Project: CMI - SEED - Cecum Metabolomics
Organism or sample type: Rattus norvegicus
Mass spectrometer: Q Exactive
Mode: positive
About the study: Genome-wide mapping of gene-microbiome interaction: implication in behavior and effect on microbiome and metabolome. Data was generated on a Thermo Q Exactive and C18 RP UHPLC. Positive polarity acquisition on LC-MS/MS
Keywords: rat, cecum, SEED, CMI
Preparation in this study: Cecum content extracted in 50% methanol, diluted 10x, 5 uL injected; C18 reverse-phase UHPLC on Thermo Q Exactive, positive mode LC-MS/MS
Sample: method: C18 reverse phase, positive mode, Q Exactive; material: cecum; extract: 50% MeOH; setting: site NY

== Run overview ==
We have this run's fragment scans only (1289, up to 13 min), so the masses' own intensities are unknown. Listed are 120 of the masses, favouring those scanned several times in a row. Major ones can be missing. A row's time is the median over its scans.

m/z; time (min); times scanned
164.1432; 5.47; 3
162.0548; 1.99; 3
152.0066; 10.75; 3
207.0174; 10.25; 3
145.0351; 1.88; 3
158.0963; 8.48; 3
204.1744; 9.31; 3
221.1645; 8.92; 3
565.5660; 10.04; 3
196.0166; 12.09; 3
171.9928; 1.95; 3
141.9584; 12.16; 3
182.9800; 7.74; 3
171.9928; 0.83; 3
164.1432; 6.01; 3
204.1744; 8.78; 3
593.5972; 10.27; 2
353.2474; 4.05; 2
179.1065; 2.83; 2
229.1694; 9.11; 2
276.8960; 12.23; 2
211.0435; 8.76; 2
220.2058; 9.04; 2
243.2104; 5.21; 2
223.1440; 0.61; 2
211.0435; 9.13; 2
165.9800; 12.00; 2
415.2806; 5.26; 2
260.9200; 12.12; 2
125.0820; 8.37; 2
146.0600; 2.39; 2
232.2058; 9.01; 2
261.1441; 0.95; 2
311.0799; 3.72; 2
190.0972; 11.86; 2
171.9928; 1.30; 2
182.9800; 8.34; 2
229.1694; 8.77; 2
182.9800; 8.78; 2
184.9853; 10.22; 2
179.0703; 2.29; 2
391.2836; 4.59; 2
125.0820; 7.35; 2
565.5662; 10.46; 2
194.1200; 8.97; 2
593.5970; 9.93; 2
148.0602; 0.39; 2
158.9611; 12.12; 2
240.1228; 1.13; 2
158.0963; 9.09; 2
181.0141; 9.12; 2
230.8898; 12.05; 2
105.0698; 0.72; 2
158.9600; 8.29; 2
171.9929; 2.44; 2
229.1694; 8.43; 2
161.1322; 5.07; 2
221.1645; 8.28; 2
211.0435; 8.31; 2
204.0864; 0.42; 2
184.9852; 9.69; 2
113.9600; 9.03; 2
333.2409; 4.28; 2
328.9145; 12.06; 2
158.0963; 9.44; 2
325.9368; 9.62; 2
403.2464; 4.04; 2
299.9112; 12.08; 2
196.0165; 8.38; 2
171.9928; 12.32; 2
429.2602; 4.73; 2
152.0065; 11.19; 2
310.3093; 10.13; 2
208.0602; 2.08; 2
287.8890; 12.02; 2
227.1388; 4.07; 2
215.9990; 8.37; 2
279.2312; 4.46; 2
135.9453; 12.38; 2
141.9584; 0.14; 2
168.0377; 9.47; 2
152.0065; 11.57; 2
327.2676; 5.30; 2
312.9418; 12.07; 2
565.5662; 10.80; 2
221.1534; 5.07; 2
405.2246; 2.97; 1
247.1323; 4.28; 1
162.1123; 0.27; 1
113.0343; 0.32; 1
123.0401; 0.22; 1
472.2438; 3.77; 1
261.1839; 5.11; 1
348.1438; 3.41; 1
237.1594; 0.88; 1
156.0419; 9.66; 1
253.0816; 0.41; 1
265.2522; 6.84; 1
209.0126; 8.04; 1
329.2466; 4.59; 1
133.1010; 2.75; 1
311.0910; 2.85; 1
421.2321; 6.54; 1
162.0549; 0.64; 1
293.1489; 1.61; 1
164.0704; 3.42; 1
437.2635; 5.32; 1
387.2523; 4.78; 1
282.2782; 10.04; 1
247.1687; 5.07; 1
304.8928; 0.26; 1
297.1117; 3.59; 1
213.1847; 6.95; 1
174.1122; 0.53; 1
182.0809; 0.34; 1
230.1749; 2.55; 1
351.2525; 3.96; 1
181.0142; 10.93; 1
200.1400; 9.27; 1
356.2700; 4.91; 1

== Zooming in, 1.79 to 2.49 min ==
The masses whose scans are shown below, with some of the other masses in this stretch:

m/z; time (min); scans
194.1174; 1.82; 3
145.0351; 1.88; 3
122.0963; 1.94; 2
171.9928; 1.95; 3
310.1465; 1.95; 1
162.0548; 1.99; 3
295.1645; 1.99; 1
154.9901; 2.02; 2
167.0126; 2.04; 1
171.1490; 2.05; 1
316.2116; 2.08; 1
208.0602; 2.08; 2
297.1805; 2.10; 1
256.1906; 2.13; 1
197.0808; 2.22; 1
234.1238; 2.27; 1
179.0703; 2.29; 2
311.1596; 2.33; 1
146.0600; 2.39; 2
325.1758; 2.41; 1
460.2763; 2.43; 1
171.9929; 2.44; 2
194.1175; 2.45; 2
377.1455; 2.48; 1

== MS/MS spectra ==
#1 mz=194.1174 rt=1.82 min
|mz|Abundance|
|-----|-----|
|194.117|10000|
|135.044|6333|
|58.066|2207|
[M]+ of C11H16NO2; best candidate, uncertain: (4-carboxyphenyl)methyl-trimethylazanium, C[N+](C)(C)Cc1ccc(C(=O)O)cc1.
Annotated peaks: 194.117 = C11H16NO2+ precursor | 135.044 = C8H7O2+ (C3H9N lost) | 58.066 = C3H8N+
Ranked candidates for C11H16NO2 [M]+: (4-carboxyphenyl)methyl-trimethylazanium, C[N+](C)(C)Cc1ccc(C(=O)O)cc1: 58% | (3-carboxyphenyl)methyl-trimethylazanium, C[N+](C)(C)Cc1cccc(C(=O)O)c1: 6% | not listed: 36%

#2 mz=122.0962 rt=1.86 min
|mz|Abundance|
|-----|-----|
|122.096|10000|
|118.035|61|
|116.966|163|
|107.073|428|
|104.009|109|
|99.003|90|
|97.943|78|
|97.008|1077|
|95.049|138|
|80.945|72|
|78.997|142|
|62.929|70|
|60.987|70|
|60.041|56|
Best ion formula, uncertain: C8H12N+.

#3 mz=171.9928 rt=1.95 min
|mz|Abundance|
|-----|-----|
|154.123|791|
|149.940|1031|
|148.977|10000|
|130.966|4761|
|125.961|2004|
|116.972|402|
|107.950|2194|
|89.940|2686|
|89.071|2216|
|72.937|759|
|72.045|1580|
Likely inorganic or metal-containing ion.

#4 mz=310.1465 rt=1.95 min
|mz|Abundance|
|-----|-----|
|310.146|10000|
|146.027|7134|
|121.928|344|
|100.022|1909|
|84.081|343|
Best ion formula, uncertain: C16H24NO3S+. This scan alone may not settle the call.
Annotated peaks: 310.146 = C16H24NO3S+ precursor | 146.027 = C5H8NO2S+ | 100.022 = C4H6NS+ | 84.081 = C5H10N+

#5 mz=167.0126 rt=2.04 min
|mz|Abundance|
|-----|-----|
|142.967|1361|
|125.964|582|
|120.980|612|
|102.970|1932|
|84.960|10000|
Likely inorganic or metal-containing ion.

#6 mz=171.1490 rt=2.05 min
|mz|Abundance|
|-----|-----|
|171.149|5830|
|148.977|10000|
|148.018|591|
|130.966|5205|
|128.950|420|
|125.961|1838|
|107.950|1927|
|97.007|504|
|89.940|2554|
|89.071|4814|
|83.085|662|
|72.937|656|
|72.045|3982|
Best ion formula, uncertain: C9H19N2O+. Some main peaks are unassigned, so the spectrum may be mixed.

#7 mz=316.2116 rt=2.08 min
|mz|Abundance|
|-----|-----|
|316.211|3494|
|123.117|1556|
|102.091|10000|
C16H30NO5+; most likely C16H29NO5 as [M+H]+. No structure assigned. Class: Fatty Acyls.
Annotated peaks: 316.211 = C16H30NO5+ precursor | 123.117 = C9H15+ | 102.091 = C5H12NO+
Ranked candidates for C16H29NO5 [M+H]+: COC(=O)CCC(=O)OCCN1C(C)(C)CC(O)CC1(C)C: 11% | CC1(C)CC(OC(=O)CCCC(=O)O)CC(C)(C)N1CCO (in silico): 3% | COC(=O)CCC(=O)OC1CC(C)(C)N(CCO)C(C)(C)C1 (in silico): 3% | not listed: 83%

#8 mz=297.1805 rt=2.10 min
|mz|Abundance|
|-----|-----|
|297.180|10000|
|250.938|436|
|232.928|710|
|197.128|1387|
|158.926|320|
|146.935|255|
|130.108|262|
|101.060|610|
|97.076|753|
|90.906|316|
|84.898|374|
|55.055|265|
Best ion formula, uncertain: C15H25N2O4+. This scan alone may not settle the call.
Annotated peaks: 297.180 = C15H25N2O4+ precursor | 197.128 = C10H17N2O2+ | 101.060 = C5H9O2+ | 97.076 = C5H9N2+ | 55.055 = C4H7+

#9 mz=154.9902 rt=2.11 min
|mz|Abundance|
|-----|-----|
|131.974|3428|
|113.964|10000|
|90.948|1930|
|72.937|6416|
Likely inorganic or metal-containing ion.

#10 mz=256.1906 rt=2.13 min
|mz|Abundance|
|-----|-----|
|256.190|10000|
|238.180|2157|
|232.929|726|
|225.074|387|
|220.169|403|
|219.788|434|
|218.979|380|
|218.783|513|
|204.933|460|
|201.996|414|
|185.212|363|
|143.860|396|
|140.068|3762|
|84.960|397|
Best ion formula, uncertain: C14H26NO3+. This scan alone may not settle the call.

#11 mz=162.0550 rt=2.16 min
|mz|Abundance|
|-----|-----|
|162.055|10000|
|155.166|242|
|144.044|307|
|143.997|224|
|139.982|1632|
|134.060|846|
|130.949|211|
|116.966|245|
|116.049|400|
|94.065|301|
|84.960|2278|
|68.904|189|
Best ion formula, uncertain: C9H8NO2+.

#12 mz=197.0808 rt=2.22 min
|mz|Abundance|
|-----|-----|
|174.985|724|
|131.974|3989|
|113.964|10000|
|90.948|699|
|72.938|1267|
Likely inorganic or metal-containing ion.

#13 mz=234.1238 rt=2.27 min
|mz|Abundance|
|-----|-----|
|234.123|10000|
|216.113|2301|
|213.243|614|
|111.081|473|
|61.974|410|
C12H16N3O2+; most likely C12H15N3O2 as [M+H]+. No structure assigned. This scan alone may not settle the call.
Annotated peaks: 234.123 = C12H16N3O2+ precursor | 216.113 = C12H14N3O+ (H2O lost) | 111.081 = C7H11O+

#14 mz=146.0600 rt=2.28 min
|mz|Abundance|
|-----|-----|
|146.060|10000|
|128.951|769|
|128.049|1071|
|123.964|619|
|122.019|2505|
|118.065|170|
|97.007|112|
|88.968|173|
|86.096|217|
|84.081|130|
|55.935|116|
Composition C9H8NO+; not identified further.

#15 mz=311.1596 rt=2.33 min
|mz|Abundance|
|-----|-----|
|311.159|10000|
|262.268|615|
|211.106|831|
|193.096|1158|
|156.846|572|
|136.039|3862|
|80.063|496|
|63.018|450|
Best ion formula, uncertain: C15H23N2O5+. This scan alone may not settle the call.
Annotated peaks: 311.159 = C15H23N2O5+ precursor | 136.039 = C7H6NO2+

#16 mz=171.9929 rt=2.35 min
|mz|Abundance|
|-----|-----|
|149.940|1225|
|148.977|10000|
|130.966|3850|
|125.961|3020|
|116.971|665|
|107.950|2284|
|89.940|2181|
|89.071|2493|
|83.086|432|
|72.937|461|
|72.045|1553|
Likely inorganic or metal-containing ion.

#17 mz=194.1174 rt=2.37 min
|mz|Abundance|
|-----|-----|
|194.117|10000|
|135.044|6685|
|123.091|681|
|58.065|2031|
[M]+ of C11H16NO2; best candidate, uncertain: (4-carboxyphenyl)methyl-trimethylazanium, C[N+](C)(C)Cc1ccc(C(=O)O)cc1.
Annotated peaks: 194.117 = C11H16NO2+ precursor | 135.044 = C8H7O2+ (C3H9N lost) | 58.065 = C3H8N+
Ranked candidates for C11H16NO2 [M]+: (4-carboxyphenyl)methyl-trimethylazanium, C[N+](C)(C)Cc1ccc(C(=O)O)cc1: 58% | (3-carboxyphenyl)methyl-trimethylazanium, C[N+](C)(C)Cc1cccc(C(=O)O)c1: 6% | not listed: 36%

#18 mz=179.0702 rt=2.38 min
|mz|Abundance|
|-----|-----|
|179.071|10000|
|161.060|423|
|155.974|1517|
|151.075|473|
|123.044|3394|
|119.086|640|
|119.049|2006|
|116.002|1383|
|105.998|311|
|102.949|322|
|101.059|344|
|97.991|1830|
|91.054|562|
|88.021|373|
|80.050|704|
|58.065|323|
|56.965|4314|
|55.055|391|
C10H11O3+; most likely C10H10O3 as [M+H]+. No structure assigned.

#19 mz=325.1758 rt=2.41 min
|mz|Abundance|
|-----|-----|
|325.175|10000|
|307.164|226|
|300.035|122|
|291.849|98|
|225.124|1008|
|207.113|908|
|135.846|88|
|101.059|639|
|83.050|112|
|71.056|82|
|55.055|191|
Best ion formula, uncertain: C16H25N2O5+. This scan alone may not settle the call.
Annotated peaks: 325.175 = C16H25N2O5+ precursor | 307.164 = C16H23N2O4+ (H2O lost) | 225.124 = C11H17N2O3+ | 207.113 = C11H15N2O2+ | 101.059 = C5H9O2+ | 83.050 = C5H7O+ | 55.055 = C4H7+

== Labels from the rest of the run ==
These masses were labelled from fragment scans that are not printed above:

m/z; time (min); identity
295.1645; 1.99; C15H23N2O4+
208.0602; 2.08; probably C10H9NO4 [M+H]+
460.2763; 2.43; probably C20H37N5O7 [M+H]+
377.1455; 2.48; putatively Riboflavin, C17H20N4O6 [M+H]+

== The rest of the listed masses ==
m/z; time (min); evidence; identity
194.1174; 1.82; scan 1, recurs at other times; tentatively (4-carboxyphenyl)methyl-trimethylazanium, C11H16NO2 [M]+, usually a lab contaminant (perhaps background, or a peak's tail)
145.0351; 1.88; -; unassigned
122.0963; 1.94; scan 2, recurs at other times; tentatively C8H12N+ (perhaps background, or a peak's tail)
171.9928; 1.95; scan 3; probably an inorganic or metal-containing ion
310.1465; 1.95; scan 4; tentatively C16H24NO3S+
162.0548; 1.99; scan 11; tentatively C9H8NO2+
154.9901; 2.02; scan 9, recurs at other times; probably an inorganic or metal-containing ion (perhaps background, or a peak's tail)
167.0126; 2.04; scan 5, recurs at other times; probably an inorganic or metal-containing ion (perhaps background, or a peak's tail)
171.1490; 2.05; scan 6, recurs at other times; tentatively C9H19N2O+ (the spectrum may be mixed) (perhaps background, or a peak's tail)
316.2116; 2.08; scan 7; probably C16H29NO5 [M+H]+
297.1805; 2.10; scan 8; tentatively C15H25N2O4+
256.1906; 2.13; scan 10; tentatively C14H26NO3+
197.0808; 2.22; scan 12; probably an inorganic or metal-containing ion
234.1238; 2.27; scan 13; probably C12H15N3O2 [M+H]+
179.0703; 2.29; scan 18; probably C10H10O3 [M+H]+
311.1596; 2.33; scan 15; tentatively C15H23N2O5+
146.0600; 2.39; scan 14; probably C9H8NO+
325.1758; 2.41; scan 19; tentatively C16H25N2O5+
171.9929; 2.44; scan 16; probably an inorganic or metal-containing ion
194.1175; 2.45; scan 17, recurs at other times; tentatively (4-carboxyphenyl)methyl-trimethylazanium, C11H16NO2 [M]+, usually a lab contaminant (perhaps background, or a peak's tail)